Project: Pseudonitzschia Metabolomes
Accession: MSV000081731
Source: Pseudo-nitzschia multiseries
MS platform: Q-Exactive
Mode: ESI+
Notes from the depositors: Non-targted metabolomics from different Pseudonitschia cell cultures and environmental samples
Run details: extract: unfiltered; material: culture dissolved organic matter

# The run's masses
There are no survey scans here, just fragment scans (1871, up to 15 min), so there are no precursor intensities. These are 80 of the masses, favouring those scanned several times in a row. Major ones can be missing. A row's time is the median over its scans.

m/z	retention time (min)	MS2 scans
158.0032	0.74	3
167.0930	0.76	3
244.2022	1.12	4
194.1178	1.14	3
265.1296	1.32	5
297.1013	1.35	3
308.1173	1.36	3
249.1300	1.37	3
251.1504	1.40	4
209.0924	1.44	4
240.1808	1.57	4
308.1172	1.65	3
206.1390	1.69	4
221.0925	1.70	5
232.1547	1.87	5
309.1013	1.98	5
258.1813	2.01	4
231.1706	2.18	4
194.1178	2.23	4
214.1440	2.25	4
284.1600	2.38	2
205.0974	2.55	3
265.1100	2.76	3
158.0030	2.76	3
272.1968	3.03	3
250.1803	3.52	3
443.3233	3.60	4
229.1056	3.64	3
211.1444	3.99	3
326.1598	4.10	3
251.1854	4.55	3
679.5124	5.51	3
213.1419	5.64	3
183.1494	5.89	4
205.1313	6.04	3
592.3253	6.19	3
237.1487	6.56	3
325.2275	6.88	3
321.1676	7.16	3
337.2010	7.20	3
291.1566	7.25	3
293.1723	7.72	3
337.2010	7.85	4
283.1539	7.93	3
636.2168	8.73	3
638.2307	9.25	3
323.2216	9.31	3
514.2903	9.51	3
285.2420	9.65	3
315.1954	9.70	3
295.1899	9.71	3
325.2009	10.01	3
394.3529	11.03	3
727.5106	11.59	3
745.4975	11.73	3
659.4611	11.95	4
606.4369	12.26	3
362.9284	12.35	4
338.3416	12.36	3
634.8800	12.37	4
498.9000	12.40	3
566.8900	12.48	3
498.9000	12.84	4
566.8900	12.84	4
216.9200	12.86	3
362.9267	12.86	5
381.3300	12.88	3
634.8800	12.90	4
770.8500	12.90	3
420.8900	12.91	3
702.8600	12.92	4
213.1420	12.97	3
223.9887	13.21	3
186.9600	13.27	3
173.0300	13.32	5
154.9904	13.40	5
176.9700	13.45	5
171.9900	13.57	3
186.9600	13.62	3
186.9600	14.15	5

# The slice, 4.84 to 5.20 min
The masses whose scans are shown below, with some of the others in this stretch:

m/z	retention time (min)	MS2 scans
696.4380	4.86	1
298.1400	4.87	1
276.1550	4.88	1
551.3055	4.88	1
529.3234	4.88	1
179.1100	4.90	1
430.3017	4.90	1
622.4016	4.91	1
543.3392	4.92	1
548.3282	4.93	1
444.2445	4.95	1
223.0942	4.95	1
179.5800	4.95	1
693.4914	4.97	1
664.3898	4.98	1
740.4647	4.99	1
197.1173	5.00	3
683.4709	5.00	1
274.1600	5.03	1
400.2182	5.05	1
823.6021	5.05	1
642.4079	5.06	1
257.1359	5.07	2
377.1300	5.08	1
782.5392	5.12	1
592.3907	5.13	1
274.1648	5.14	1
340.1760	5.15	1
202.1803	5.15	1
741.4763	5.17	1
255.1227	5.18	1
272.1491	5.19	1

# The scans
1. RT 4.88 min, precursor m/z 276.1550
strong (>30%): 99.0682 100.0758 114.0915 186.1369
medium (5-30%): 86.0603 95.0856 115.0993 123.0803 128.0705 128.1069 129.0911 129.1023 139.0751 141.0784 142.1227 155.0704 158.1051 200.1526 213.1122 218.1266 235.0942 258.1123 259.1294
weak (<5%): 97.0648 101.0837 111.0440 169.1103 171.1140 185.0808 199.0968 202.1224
C11H22N3O5+; most likely C11H21N3O5 as [M+H]+. No structure assigned. (p = 0.89).
Peak assignments: 86.0603 C4H8NO+ loss of C7H14N2O4 | 95.0856 C7H11+ loss of C4H11N3O5 | 97.0648 C6H9O+ loss of C5H13N3O4 | 100.0758 C5H10NO+ loss of C6H12N2O4 | 111.0440 C6H7O2+ loss of C5H15N3O3 | 114.0915 C6H12NO+ loss of C5H10N2O4 | 123.0803 C8H11O+ loss of C3H11N3O4 | 128.0705 C6H10NO2+ loss of C5H12N2O3 | 128.1069 C7H14NO+ loss of C4H8N2O4 | 129.0911 C7H13O2+ loss of C4H9N3O3 | 129.1023 C6H13N2O+ loss of C5H9NO4 | 139.0751 C8H11O2+ loss of C3H11N3O3 | 142.1227 C8H16NO+ loss of C3H6N2O4 | 155.0704 C8H11O3+ loss of C3H11N3O2 | 171.1140 C8H15N2O2+ loss of C3H7NO3 | 185.0808 C9H13O4+ loss of C2H9N3O | 199.0968 C10H15O4+ loss of CH7N3O | 259.1294 C11H19N2O5+ loss of NH3

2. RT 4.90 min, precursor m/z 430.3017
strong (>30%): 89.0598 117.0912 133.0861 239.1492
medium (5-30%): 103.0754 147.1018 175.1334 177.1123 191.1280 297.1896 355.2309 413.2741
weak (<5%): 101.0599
C19H44NO9+; most likely C19H40O9 as [M+NH4]+. No structure assigned. (p = 0.76). Class: Organooxygen compounds.
Peak assignments: 89.0598 C4H9O2+ | 101.0599 C5H9O2+ | 103.0754 C5H11O2+ | 117.0912 C6H13O2+ | 133.0861 C6H13O3+ | 147.1018 C7H15O3+ | 175.1334 C9H19O3+ | 177.1123 C8H17O4+ | 191.1280 C9H19O4+ | 239.1492 C10H23O6+ loss of C9H21NO3 | 413.2741 C19H41O9+ loss of NH3

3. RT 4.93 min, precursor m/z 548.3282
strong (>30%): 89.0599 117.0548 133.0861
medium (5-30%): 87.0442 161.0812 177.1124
[M+NH4]+ of C23H46O13, probably COC(=O)COCCOCCOCCOCCOCCOCCOCCOCCOCCOCCO. (p = 0.73). Class: Carboxylic acids and derivatives.
Peak assignments: 87.0442 C4H7O2+ | 89.0599 C4H9O2+ (*CCOCCO) | 117.0548 C5H9O3+ | 133.0861 C6H13O3+ (*CCOCCOCCO) | 161.0812 C7H13O4+ | 177.1124 C8H17O4+ (*CCOCCOCCOCCO)
Candidates for C23H46O13 [M+NH4]+, with the chance of each: COC(=O)COCCOCCOCCOCCOCCOCCOCCOCCOCCOCCO, p=73% | O=C(O)CCOCCOCCOCCOCCOCCOCCOCCOCCOCCOCCO, p=4% | other, p=23%

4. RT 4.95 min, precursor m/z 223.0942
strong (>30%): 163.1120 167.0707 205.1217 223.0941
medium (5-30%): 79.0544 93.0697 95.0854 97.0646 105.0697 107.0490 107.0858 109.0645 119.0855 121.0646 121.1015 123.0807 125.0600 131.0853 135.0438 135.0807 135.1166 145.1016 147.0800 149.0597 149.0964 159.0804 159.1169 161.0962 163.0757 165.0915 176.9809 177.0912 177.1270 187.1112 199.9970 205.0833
C10H16NaO4+; most likely C10H16O4 as [M+Na]+. No structure assigned. (p = 0.75).
Peak assignments: 79.0544 C6H7+ loss of C4H9NaO4 | 93.0697 C7H9+ loss of C3H7NaO4 | 95.0854 C7H11+ loss of C3H5NaO4 | 97.0646 C6H9O+ loss of C4H7NaO3 | 105.0697 C8H9+ | 107.0490 C7H7O+ | 107.0858 C8H11+ loss of C2H5NaO4 | 109.0645 C7H9O+ loss of C3H7NaO3 | 119.0855 C9H11+ | 121.0646 C8H9O+ | 121.1015 C9H13+ loss of CH3NaO4 | 123.0807 C8H11O+ loss of C2H5NaO3 | 125.0600 C7H9O2+ loss of C3H7NaO2 | 131.0853 C10H11+ | 135.0438 C8H7O2+ | 135.0807 C9H11O+ | 147.0800 C10H11O+ | 149.0597 C9H9O2+ | 149.0964 C10H13O+ | 163.0757 C10H11O2+ | 165.0915 C10H13O2+ | 167.0707 C9H11O3+ | 205.0833 C10H14NaO3+ loss of H2O | 223.0941 C10H16NaO4+ (precursor)

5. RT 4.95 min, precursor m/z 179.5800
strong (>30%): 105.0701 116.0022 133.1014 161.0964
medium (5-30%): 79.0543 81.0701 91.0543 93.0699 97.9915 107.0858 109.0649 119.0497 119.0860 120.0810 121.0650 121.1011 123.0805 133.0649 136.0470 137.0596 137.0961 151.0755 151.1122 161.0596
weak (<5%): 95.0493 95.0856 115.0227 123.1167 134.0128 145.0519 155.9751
Unknown.

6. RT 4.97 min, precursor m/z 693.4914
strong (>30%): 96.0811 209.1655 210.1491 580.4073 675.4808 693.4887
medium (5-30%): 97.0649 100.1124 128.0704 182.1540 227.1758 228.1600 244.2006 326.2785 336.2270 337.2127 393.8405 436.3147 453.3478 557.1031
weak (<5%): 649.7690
Ion formula probably C36H65N6O7+. This ion alone may not settle the call. (p = 0.64).
Peak assignments: 96.0811 C6H10N+ | 97.0649 C6H9O+ | 100.1124 C6H14N+ | 128.0704 C6H10NO2+ | 182.1540 C11H20NO+ | 209.1655 C12H21N2O+ | 210.1491 C12H20NO2+ | 227.1758 C12H23N2O2+ | 228.1600 C12H22NO3+ | 337.2127 C18H29N2O4+ | 453.3478 C29H45N2O2+ | 580.4073 C30H54N5O6+ loss of C6H11NO | 675.4808 C36H63N6O6+ loss of H2O | 693.4887 C36H65N6O7+ (precursor)

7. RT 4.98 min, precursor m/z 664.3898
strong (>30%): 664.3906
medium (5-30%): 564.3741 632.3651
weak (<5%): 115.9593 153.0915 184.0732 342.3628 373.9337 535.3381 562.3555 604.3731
C31H55N5NaO9+; most likely C31H55N5O9 as [M+Na]+. No structure assigned. This ion alone may not settle the call. (p = 0.81).
Peak assignments: 153.0915 C9H13O2+ | 535.3381 C29H47N2O7+ loss of C2H8N3NaO2 | 564.3741 C27H51N5NaO6+ loss of C4H4O3 | 604.3731 C31H50N5O7+ | 632.3651 C30H51N5NaO8+ loss of CH4O | 664.3906 C31H55N5NaO9+ (precursor)

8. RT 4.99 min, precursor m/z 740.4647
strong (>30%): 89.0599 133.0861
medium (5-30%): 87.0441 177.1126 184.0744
[M+NH4]+ of C32H66O17, probably HO-PEG16-OH, OCCOCCOCCOCCOCCOCCOCCOCCOCCOCCOCCOCCOCCOCCOCCOCCO. (p = 0.83). Class: Organooxygen compounds.
Peak assignments: 87.0441 C4H7O2+ | 89.0599 C4H9O2+ (*CCOCCO) | 133.0861 C6H13O3+ (*CCOCCOCCO) | 177.1126 C8H17O4+ (*CCOCCOCCOCCO)
Candidates for C32H66O17 [M+NH4]+, with the chance of each: HO-PEG16-OH, OCCOCCOCCOCCOCCOCCOCCOCCOCCOCCOCCOCCOCCOCCOCCOCCO, p=83% | other, p=17%

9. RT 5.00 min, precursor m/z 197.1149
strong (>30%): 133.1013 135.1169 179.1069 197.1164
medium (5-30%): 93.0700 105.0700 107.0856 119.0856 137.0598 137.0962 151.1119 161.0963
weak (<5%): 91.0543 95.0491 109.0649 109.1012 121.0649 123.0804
Ion formula C9H18NaO3+; adduct and structure open. This ion alone may not settle the call.

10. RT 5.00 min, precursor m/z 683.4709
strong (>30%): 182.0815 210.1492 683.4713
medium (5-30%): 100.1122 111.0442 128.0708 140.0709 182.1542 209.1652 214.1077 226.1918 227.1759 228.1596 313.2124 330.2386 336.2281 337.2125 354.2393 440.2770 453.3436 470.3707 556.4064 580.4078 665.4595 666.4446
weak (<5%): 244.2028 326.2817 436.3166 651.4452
C34H63N6O8+; most likely C34H62N6O8 as [M+H]+. No structure assigned. This scan alone may not settle the call. (p = 0.70).
Peak assignments: 100.1122 C6H14N+ | 111.0442 C6H7O2+ | 128.0708 C6H10NO2+ | 140.0709 C7H10NO2+ | 182.0815 C9H12NO3+ | 182.1542 C11H20NO+ | 209.1652 C12H21N2O+ | 210.1492 C12H20NO2+ | 214.1077 C10H16NO4+ | 226.1918 C12H24N3O+ | 227.1759 C12H23N2O2+ | 228.1596 C12H22NO3+ | 244.2028 C12H26N3O2+ | 313.2124 C16H29N2O4+ | 330.2386 C16H32N3O4+ | 336.2281 C18H30N3O3+ | 337.2125 C18H29N2O4+ | 354.2393 C18H32N3O4+ | 436.3166 C24H42N3O4+ | 440.2770 C22H38N3O6+ | 470.3707 C24H48N5O4+ | 556.4064 C28H54N5O6+ loss of C6H9NO2 | 580.4078 C30H54N5O6+ loss of C4H9NO2 | 651.4452 C33H59N6O7+ loss of CH4O | 665.4595 C34H61N6O7+ loss of H2O | 666.4446 C34H60N5O8+ loss of NH3 | 683.4713 C34H63N6O8+ (precursor)

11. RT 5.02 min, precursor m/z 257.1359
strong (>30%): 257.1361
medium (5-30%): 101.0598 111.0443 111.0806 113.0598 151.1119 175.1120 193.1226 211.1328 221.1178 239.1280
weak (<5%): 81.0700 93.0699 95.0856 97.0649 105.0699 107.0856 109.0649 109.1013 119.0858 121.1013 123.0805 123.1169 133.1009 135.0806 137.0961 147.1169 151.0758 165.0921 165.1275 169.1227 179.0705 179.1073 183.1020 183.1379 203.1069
Low-mass fragments fit 147.1169 C11H15+, 133.1009 C10H13+, 121.1013 C9H13+, 119.0858 C9H11+, 107.0856 C8H11+, 105.0699 C8H9+, 101.0598 C5H9O2+, 95.0856 C7H11+, 93.0699 C7H9+, 81.0700 C6H9+.

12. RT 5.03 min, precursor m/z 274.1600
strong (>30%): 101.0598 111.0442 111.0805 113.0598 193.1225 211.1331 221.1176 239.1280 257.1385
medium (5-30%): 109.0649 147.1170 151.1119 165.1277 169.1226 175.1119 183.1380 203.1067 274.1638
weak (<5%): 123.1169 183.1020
Low-mass fragments fit 169.1226 C10H17O2+, 165.1277 C11H17O+, 151.1119 C10H15O+, 113.0598 C6H9O2+, 111.0805 C7H11O+, 111.0442 C6H7O2+, 109.0649 C7H9O+, 101.0598 C5H9O2+.

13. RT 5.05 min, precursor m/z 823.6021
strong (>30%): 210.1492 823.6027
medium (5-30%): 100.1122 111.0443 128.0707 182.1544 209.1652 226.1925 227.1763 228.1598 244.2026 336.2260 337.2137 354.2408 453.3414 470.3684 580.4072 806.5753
Mass differences fit NH3 to 806.5753. Low-mass fragments fit 128.0707 C6H10NO2+, 111.0443 C6H7O2+, 100.1122 C6H14N+.

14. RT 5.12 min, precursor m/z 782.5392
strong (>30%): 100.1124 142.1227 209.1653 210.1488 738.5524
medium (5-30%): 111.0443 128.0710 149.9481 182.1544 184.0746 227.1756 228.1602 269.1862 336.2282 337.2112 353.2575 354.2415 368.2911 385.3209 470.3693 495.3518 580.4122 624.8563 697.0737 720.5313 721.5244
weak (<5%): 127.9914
Low-mass fragments fit 142.1227 C8H16NO+, 128.0710 C6H10NO2+, 111.0443 C6H7O2+, 100.1124 C6H14N+.

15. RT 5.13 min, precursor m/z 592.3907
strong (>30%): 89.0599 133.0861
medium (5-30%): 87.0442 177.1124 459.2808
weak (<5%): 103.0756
Tentatively OCCOCCOCCOCCOCCOCCCCOCCOCCOCCOCCOCCOCCO or a related isomer (C26H54O13, [M+NH4]+). (p = 0.50). Class: Organooxygen compounds.
Peak assignments: 87.0442 C4H7O2+ | 89.0599 C4H9O2+ | 103.0756 C5H11O2+ | 133.0861 C6H13O3+ | 177.1124 C8H17O4+ | 459.2808 C20H43O11+ loss of C6H15NO2

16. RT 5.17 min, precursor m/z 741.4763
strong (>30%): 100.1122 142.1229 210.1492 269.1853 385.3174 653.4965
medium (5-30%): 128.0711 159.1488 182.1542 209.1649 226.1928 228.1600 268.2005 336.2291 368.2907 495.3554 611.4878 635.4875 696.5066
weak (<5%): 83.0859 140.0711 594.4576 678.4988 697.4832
Low-mass fragments fit 142.1229 C8H16NO+, 128.0711 C6H10NO2+, 100.1122 C6H14N+.

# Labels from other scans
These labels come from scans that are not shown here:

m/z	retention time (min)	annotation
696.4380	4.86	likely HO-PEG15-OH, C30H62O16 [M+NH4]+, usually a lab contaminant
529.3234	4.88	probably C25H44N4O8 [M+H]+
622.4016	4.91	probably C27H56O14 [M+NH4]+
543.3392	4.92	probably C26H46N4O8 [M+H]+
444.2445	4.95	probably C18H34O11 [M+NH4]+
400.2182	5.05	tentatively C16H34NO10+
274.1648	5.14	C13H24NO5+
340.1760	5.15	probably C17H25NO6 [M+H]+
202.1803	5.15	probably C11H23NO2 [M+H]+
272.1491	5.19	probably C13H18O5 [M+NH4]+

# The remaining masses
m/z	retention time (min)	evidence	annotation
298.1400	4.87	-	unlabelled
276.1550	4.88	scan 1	probably C11H21N3O5 [M+H]+
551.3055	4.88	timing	probably [M+Na]+ of the molecule that gives 529.3234 (C25H44N4O8)
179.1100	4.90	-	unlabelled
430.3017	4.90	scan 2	probably C19H40O9 [M+NH4]+
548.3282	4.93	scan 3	likely COC(=O)COCCOCCOCCOCCOCCOCCOCCOCCOCCOCCO, C23H46O13 [M+NH4]+, usually a lab contaminant
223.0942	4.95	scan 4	probably C10H16O4 [M+Na]+
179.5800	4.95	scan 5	unlabelled
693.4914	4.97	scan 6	tentatively C36H65N6O7+
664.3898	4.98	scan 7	probably C31H55N5O9 [M+Na]+
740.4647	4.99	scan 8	likely HO-PEG16-OH, C32H66O17 [M+NH4]+, usually a lab contaminant
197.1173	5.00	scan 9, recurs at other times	probably C9H18NaO3+ (perhaps background, or a peak's tail)
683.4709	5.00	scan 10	probably C34H62N6O8 [M+H]+
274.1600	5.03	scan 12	unlabelled
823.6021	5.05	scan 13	unlabelled
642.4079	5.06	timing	probably [M+H]+ of the molecule that gives 664.3898 (C31H55N5O9)
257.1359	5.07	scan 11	unlabelled
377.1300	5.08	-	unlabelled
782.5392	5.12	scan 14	unlabelled
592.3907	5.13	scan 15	tentatively OCCOCCOCCOCCOCCOCCCCOCCOCCOCCOCCOCCOCCO or an isomer, C26H54O13 [M+NH4]+, usually a lab contaminant
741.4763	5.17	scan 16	unlabelled
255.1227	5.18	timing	probably [M+H]+ of the molecule that gives 272.1491 (C13H18O5)

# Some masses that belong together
- At 4.88 min, 2 masses probably come from one molecule, C25H44N4O8: 529.3234 [M+H]+ and 551.3055 [M+Na]+.
- At 4.98 min, 2 masses probably come from one molecule, C31H55N5O9: 664.3898 [M+Na]+ and 642.4079 [M+H]+.
- At 5.19 min, 2 masses probably come from one molecule, C13H18O5: 272.1491 [M+NH4]+ and 255.1227 [M+H]+.